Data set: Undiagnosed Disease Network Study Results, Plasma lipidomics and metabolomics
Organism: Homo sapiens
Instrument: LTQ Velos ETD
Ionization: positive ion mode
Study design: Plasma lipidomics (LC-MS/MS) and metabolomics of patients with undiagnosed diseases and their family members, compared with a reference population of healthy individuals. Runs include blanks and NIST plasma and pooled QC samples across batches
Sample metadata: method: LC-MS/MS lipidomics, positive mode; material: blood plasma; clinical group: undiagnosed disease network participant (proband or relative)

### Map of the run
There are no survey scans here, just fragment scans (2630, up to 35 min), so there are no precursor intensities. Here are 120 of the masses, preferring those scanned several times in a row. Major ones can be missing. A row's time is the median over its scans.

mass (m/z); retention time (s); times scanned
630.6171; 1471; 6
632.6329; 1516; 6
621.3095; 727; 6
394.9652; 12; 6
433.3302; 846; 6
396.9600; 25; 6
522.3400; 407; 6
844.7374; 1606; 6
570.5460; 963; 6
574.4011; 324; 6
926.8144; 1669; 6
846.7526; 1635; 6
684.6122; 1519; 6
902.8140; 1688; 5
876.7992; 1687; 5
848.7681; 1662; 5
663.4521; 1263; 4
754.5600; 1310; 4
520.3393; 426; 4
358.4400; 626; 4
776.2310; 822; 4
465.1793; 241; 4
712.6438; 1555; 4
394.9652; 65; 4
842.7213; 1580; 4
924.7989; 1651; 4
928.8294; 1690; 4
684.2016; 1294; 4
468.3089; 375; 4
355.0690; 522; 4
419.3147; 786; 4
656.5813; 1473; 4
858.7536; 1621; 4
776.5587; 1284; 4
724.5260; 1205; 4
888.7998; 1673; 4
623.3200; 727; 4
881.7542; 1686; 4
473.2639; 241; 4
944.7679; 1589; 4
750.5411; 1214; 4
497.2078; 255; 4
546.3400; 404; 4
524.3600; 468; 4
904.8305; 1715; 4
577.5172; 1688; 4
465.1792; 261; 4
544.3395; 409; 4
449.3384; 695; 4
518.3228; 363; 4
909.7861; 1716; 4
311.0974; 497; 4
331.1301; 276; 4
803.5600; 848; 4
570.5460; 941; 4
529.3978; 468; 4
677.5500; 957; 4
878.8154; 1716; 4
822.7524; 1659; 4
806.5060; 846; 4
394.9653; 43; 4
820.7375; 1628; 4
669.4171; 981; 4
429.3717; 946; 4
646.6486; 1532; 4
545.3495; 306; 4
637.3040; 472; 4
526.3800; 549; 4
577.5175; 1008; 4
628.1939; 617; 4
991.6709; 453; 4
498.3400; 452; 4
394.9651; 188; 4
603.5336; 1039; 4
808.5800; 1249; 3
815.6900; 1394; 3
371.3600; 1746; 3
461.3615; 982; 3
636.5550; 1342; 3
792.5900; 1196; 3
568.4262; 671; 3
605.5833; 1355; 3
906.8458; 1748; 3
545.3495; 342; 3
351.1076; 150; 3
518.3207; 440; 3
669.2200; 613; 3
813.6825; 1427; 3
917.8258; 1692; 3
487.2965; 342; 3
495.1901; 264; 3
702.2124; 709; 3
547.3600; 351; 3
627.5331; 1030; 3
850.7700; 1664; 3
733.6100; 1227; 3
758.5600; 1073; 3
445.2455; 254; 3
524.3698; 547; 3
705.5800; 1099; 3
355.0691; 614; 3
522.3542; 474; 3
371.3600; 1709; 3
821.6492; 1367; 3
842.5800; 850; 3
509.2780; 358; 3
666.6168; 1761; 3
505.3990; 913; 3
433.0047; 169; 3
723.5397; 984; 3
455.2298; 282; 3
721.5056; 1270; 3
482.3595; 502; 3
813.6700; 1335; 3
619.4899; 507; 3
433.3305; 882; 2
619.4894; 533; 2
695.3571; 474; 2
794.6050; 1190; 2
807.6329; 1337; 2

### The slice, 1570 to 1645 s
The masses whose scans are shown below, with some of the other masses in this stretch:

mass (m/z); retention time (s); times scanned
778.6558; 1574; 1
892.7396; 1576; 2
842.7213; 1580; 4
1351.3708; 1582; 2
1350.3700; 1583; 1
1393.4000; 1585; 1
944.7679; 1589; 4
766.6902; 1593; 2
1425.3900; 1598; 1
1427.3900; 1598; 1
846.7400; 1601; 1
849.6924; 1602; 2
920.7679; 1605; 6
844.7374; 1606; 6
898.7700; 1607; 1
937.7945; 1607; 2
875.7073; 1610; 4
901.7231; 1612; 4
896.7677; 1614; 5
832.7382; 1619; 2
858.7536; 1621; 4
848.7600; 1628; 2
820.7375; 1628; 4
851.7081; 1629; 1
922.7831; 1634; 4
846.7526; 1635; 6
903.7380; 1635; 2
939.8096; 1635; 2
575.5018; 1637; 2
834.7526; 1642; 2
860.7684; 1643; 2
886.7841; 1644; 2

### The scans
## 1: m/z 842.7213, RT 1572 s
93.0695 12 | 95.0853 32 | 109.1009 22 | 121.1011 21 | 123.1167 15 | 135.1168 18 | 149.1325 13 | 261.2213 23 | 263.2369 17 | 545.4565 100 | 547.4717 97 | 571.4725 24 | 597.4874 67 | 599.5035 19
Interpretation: triacylglycerol; TG 50:5; C53H92O6; [M+NH4]+.
Fragment ions:
- 93.0695 = C7H9+
- 95.0853 = C7H11+
- 109.1009 = C8H13+
- 121.1011 = C9H13+
- 123.1167 = C9H15+
- 135.1168 = C10H15+
- 149.1325 = C11H17+
- 261.2213 = C18H29O+
- 263.2369 = C18H31O+
- 545.4565 = C35H61O4+
- 547.4717 = C35H63O4+
- 571.4725 = C37H63O4+
- 597.4874 = C39H65O4+
- 599.5035 = C39H67O4+

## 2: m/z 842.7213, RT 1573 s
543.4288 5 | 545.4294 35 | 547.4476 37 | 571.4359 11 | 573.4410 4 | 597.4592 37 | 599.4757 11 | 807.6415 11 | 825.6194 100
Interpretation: The ion is C53H96NO6+. This scan alone may not settle the call. Much of the strong signal is not assigned to this ion.

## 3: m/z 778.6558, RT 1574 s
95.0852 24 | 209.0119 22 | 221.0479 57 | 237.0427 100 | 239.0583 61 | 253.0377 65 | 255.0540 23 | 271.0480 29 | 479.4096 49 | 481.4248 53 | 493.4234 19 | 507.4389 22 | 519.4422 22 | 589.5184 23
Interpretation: Low-mass fragments fit 95.0852 C7H11+.

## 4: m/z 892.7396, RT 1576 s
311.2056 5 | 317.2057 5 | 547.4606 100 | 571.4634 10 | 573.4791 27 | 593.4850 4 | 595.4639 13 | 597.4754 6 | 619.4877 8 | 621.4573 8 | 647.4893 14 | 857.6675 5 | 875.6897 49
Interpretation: The ion is C57H98NO6+.
Fragment ions:
- 547.4606 = C34H61NO4+•
- 647.4893 = C42H65NO4+•

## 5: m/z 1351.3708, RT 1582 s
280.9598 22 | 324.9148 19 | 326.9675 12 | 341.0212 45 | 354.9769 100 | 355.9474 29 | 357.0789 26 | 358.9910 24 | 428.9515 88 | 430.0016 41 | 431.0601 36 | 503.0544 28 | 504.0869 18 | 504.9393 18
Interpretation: Likely siloxane background ion. This scan alone may not settle the call.

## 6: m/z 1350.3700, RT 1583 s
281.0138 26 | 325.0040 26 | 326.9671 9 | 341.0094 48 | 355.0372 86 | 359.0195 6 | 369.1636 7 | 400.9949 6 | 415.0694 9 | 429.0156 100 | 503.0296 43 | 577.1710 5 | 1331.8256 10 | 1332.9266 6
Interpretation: Likely siloxane background ion. This scan alone may not settle the call.

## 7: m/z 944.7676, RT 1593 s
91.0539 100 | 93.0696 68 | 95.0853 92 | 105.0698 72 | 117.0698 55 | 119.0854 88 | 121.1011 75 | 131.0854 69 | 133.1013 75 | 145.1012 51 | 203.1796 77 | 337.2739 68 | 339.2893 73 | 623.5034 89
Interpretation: Lipid: TG 58:10 (C61H98O6, [M+NH4]+). Only the total of carbons and double bonds is known.
Fragment ions:
- 91.0539 = C7H7+
- 93.0696 = C7H9+
- 95.0853 = C7H11+
- 105.0698 = C8H9+
- 117.0698 = C9H9+
- 119.0854 = C9H11+
- 121.1011 = C9H13+
- 131.0854 = C10H11+
- 133.1013 = C10H13+
- 145.1012 = C11H13+
- 203.1796 = C15H23+
- 337.2739 = C21H37O3+
- 339.2893 = C21H39O3+
- 623.5034 = C41H67O4+

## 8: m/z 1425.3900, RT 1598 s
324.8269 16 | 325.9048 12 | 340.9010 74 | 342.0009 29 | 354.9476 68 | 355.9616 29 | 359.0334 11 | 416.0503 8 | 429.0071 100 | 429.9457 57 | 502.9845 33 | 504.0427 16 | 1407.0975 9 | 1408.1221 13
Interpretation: Likely siloxane background ion. This scan alone may not settle the call.

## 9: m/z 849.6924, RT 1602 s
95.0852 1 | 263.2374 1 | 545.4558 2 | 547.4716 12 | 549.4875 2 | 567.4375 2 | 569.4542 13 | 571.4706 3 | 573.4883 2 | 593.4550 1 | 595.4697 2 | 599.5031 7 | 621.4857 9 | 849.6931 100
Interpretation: Ion formula probably C53H94NaO6+.
Fragment ions:
- 95.0852 = C7H11+
- 263.2374 = C18H31O+
- 545.4558 = C35H61O4+
- 547.4716 = C35H63O4+
- 549.4875 = C35H65O4+
- 567.4375 = C35H60NaO4+
- 573.4883 = C37H65O4+
- 593.4550 = C37H62NaO4+
- 599.5031 = C39H67O4+
- 621.4857 = C39H66NaO4+
- 849.6931 = C53H94NaO6+ (precursor)

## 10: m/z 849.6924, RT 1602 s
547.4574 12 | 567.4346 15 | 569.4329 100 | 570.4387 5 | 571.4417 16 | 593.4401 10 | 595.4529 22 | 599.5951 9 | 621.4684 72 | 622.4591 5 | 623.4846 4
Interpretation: The ion is C53H94NaO6+. This scan alone may not settle the call. Much of the strong signal is not assigned to this ion.

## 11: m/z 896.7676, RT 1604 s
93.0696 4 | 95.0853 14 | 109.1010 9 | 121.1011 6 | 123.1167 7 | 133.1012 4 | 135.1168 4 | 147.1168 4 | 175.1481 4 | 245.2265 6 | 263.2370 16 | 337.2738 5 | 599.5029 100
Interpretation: triacylglycerol; TG 54:6; C57H98O6; [M+NH4]+.
Fragment ions:
- 93.0696 = C7H9+
- 95.0853 = C7H11+
- 109.1010 = C8H13+
- 121.1011 = C9H13+
- 123.1167 = C9H15+
- 133.1012 = C10H13+
- 135.1168 = C10H15+
- 147.1168 = C11H15+
- 175.1481 = C13H19+
- 245.2265 = C18H29+
- 263.2370 = C18H31O+
- 337.2738 = C21H37O3+
- 599.5029 = C39H67O4+

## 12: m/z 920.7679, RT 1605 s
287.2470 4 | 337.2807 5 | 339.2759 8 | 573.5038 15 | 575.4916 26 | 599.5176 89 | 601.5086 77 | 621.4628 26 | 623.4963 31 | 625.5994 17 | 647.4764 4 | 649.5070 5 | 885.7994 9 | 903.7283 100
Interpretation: The ion is C59H102NO6+.

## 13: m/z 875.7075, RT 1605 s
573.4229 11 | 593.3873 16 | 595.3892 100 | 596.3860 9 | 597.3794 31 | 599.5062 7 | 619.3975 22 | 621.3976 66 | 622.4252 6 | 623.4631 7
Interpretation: The ion is C55H96NaO6+. This scan alone may not settle the call. Much of the strong signal is not assigned to this ion.

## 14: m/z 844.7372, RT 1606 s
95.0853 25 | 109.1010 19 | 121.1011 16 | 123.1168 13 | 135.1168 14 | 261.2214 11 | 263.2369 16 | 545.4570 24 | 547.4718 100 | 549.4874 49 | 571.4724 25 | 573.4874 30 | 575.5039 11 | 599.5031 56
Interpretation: [M+NH4]+ of TG 50:4, C53H94O6 (rule-based lipid annotation). Sum composition; the individual chains are not resolved.
Fragment ions:
- 95.0853 = C7H11+
- 109.1010 = C8H13+
- 121.1011 = C9H13+
- 123.1168 = C9H15+
- 135.1168 = C10H15+
- 261.2214 = C18H29O+
- 263.2369 = C18H31O+
- 545.4570 = C35H61O4+
- 547.4718 = C35H63O4+
- 549.4874 = C35H65O4+
- 571.4724 = C37H63O4+
- 573.4874 = C37H65O4+
- 575.5039 = C37H67O4+
- 599.5031 = C39H67O4+

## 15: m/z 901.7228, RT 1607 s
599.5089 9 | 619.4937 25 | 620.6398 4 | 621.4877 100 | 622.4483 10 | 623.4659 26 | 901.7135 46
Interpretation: Comes out with scan 11, and the two masses fit one molecule, C57H98O6, as [M+NH4]+ there and [M+Na]+ here. So this ion is probably C57H98NaO6+.
Fragment ions:
- 619.4937 = C38H67O6+
- 621.4877 = C41H65O4+

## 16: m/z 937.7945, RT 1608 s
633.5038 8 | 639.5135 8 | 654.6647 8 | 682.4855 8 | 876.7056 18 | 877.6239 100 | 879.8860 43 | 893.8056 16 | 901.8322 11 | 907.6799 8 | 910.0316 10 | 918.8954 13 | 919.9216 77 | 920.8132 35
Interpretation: Ion formula probably C59H105N2O6+. This ion alone may not settle the call.

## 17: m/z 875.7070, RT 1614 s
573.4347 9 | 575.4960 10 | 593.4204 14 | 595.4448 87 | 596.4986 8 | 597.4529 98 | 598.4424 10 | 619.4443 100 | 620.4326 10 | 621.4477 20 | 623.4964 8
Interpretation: The ion is C55H96NaO6+. This scan alone may not settle the call.

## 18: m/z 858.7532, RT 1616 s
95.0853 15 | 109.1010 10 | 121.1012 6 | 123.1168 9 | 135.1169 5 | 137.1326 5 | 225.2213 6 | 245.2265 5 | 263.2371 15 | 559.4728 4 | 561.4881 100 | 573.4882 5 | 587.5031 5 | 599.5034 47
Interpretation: triacylglycerol; TG 51:4; C54H96O6; [M+NH4]+.
Fragment ions:
- 95.0853 = C7H11+
- 109.1010 = C8H13+
- 121.1012 = C9H13+
- 123.1168 = C9H15+
- 135.1169 = C10H15+
- 137.1326 = C10H17+
- 225.2213 = C15H29O+
- 245.2265 = C18H29+
- 263.2371 = C18H31O+
- 559.4728 = C36H63O4+
- 561.4881 = C36H65O4+
- 573.4882 = C37H65O4+
- 587.5031 = C38H67O4+
- 599.5034 = C39H67O4+

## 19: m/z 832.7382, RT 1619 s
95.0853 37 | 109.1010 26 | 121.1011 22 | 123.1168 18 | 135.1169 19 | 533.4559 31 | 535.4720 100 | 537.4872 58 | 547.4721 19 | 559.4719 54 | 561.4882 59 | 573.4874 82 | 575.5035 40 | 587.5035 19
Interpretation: Lipid: TG 49:3 (C52H94O6, [M+NH4]+).
Fragment ions:
- 95.0853 = C7H11+
- 109.1010 = C8H13+
- 121.1011 = C9H13+
- 123.1168 = C9H15+
- 135.1169 = C10H15+
- 533.4559 = C34H61O4+
- 535.4720 = C34H63O4+
- 537.4872 = C34H65O4+
- 547.4721 = C35H63O4+
- 559.4719 = C36H63O4+
- 561.4882 = C36H65O4+
- 573.4874 = C37H65O4+
- 575.5035 = C37H67O4+
- 587.5035 = C38H67O4+

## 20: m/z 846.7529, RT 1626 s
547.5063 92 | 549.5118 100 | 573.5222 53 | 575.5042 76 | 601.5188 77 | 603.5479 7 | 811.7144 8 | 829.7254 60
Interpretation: The ion is C53H100NO6+.
Fragment ions:
- 547.5063 = C36H67O3+
- 573.5222 = C38H69O3+
- 575.5042 = C37H67O4+
- 601.5188 = C39H69O4+
- 811.7144 = C53H95O5+ (loss of H2O + NH3)
- 829.7254 = C53H97O6+ (loss of NH3)

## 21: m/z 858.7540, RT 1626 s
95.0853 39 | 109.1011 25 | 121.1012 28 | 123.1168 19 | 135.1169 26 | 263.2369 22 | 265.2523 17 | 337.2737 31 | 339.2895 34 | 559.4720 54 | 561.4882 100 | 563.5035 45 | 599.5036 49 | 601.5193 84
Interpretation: Lipid: TG 51:4 (C54H96O6, [M+NH4]+).
Fragment ions:
- 95.0853 = C7H11+
- 109.1011 = C8H13+
- 121.1012 = C9H13+
- 123.1168 = C9H15+
- 135.1169 = C10H15+
- 263.2369 = C18H31O+
- 265.2523 = C18H33O+
- 337.2737 = C21H37O3+
- 339.2895 = C21H39O3+
- 559.4720 = C36H63O4+
- 561.4882 = C36H65O4+
- 563.5035 = C36H67O4+
- 599.5036 = C39H67O4+
- 601.5193 = C39H69O4+

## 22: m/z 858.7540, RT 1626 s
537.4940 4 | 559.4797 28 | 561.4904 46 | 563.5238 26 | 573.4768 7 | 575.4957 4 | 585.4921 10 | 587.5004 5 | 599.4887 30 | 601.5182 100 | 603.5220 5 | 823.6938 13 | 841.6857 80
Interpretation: The ion is C54H100NO6+.

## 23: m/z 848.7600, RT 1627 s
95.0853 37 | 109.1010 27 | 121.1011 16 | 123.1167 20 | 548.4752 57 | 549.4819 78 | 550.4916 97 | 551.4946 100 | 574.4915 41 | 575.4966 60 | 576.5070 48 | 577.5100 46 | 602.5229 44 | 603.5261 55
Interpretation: The ion is C53H100NO6+. The selected precursor is its M+2 isotope peak.

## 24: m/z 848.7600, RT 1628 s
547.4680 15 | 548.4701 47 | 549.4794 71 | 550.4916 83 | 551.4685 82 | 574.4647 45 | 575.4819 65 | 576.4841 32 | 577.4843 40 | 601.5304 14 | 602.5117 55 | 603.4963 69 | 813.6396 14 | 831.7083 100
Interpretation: Ion formula probably C53H100NO6+. The selected precursor is its M+2 isotope peak.

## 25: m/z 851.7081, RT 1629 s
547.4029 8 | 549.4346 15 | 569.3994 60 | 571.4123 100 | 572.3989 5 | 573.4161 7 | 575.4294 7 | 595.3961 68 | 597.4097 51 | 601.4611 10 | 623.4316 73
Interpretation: The ion is C53H96NaO6+. This scan alone may not settle the call. Much of the strong signal is not assigned to this ion.

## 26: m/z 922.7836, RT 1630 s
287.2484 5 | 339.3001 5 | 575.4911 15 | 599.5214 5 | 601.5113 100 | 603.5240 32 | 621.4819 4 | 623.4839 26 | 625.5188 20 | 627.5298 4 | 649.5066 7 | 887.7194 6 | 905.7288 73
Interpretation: The ion is C59H104NO6+. This scan alone may not settle the call.

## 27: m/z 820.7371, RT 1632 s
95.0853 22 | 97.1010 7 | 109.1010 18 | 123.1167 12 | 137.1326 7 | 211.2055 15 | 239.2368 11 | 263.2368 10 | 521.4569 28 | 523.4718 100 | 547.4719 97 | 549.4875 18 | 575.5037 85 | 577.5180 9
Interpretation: Level 3: TG 48:2 | C51H94O6 | [M+NH4]+. Sum composition; the individual chains are not resolved.
Fragment ions:
- 95.0853 = C7H11+
- 97.1010 = C7H13+
- 109.1010 = C8H13+
- 123.1167 = C9H15+
- 137.1326 = C10H17+
- 211.2055 = C14H27O+
- 239.2368 = C16H31O+
- 263.2368 = C18H31O+
- 521.4569 = C33H61O4+
- 523.4718 = C33H63O4+
- 547.4719 = C35H63O4+
- 549.4875 = C35H65O4+
- 575.5037 = C37H67O4+
- 577.5180 = C37H69O4+

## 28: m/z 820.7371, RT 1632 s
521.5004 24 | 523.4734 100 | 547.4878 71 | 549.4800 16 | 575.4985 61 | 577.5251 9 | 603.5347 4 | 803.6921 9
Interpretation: Likely formula C51H94O6 ([M+NH4]+, ion C51H98NO6+).

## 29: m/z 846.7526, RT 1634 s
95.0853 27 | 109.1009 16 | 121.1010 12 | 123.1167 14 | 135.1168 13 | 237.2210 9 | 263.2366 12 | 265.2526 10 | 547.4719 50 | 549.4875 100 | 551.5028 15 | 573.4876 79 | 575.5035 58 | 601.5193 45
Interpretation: Level 3: TG 50:3 | C53H96O6 | [M+NH4]+.
Fragment ions:
- 95.0853 = C7H11+
- 109.1009 = C8H13+
- 121.1010 = C9H13+
- 123.1167 = C9H15+
- 135.1168 = C10H15+
- 237.2210 = C16H29O+
- 263.2366 = C18H31O+
- 265.2526 = C18H33O+
- 547.4719 = C35H63O4+
- 549.4875 = C35H65O4+
- 551.5028 = C35H67O4+
- 573.4876 = C37H65O4+
- 575.5035 = C37H67O4+
- 601.5193 = C39H69O4+

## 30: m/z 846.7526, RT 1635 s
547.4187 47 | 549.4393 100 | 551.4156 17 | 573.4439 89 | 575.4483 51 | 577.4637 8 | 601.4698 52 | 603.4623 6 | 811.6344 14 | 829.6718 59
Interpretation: Ion formula probably C53H100NO6+. Much of the strong signal is not assigned to this ion.

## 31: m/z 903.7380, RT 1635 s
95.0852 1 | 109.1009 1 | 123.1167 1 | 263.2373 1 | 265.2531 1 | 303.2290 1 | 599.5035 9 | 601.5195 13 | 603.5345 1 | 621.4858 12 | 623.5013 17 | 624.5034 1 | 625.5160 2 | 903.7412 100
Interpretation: Likely formula C57H100O6 ([M+Na]+, ion C57H100NaO6+). Class: Glycerolipids.
Fragment ions:
- 95.0852 = C7H11+
- 109.1009 = C8H13+
- 123.1167 = C9H15+
- 263.2373 = C18H31O+
- 265.2531 = C18H33O+
- 303.2290 = C18H32NaO2+
- 599.5035 = C39H67O4+
- 601.5195 = C39H69O4+
- 603.5345 = C39H71O4+
- 625.5160 = C39H70NaO4+
- 903.7412 = C57H100NaO6+ (precursor)

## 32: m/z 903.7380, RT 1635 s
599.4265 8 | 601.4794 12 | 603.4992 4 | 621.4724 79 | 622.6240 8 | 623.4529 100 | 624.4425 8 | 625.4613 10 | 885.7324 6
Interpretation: The ion is C57H100NaO6+. This scan alone may not settle the call. Much of the strong signal is not assigned to this ion.

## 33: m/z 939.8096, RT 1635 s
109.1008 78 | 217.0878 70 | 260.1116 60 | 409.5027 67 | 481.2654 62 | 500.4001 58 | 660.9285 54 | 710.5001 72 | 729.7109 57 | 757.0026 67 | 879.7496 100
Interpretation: Ion formula probably C59H107N2O6+. This ion alone may not settle the call.

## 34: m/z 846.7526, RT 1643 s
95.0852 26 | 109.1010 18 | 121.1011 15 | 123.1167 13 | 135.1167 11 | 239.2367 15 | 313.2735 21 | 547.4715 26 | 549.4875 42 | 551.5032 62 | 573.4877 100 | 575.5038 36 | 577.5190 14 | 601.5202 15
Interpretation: triacylglycerol; TG 50:3; C53H96O6; [M+NH4]+. Sum composition; the individual chains are not resolved.
Fragment ions:
- 95.0852 = C7H11+
- 109.1010 = C8H13+
- 121.1011 = C9H13+
- 123.1167 = C9H15+
- 135.1167 = C10H15+
- 239.2367 = C16H31O+
- 313.2735 = C19H37O3+
- 547.4715 = C35H63O4+
- 549.4875 = C35H65O4+
- 551.5032 = C35H67O4+
- 573.4877 = C37H65O4+
- 575.5038 = C37H67O4+
- 577.5190 = C37H69O4+
- 601.5202 = C39H69O4+

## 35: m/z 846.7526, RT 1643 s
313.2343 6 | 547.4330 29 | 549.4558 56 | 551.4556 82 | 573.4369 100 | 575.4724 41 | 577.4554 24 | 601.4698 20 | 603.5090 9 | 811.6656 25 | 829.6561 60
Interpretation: The ion is C53H100NO6+. This scan alone may not settle the call. Much of the strong signal is not assigned to this ion.

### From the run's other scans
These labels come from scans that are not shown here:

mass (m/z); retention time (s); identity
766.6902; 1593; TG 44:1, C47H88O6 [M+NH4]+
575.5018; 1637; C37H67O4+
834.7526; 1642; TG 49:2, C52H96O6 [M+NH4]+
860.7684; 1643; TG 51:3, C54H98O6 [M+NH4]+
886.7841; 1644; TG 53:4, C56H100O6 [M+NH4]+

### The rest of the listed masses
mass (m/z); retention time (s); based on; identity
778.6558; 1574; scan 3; not assigned
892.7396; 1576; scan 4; C57H98NO6+
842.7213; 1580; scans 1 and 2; TG 50:5, C53H92O6 [M+NH4]+
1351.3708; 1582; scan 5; probably a siloxane background ion
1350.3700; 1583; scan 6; probably a siloxane background ion
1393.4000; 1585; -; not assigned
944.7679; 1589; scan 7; TG 58:10, C61H98O6 [M+NH4]+
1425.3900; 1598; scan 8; probably a siloxane background ion
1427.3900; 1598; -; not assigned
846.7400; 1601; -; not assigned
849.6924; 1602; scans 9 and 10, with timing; probably [M+Na]+ of the molecule that gives 844.7374 (TG 50:4)
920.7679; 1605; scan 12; probably C59H102NO6+
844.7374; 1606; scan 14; TG 50:4, C53H94O6 [M+NH4]+
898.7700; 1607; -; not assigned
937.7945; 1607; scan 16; tentatively C59H105N2O6+
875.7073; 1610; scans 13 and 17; probably C55H96NaO6+ (the spectrum may be mixed)
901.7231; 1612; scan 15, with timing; probably [M+Na]+ of the molecule that gives 896.7677 (TG 54:6)
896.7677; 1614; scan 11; TG 54:6, C57H98O6 [M+NH4]+
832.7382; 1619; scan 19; TG 49:3, C52H94O6 [M+NH4]+
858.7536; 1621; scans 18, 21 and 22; TG 51:4, C54H96O6 [M+NH4]+
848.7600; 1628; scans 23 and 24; perhaps an isotope peak of C53H100NO6+
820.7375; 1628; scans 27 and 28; TG 48:2, C51H94O6 [M+NH4]+
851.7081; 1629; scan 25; probably C53H96NaO6+ (the spectrum may be mixed)
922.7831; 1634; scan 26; probably C59H104NO6+
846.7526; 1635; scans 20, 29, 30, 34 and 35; TG 50:3, C53H96O6 [M+NH4]+
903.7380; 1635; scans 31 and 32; probably C57H100O6 [M+Na]+
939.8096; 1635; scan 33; tentatively C59H107N2O6+

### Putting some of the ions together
- At 1606 s, 2 masses probably come from one molecule, TG 50:4 (C53H94O6): 844.7374 [M+NH4]+ and 849.6924 [M+Na]+.
- At 1614 s, 2 masses probably come from one molecule, TG 54:6 (C57H98O6): 896.7677 [M+NH4]+ and 901.7231 [M+Na]+.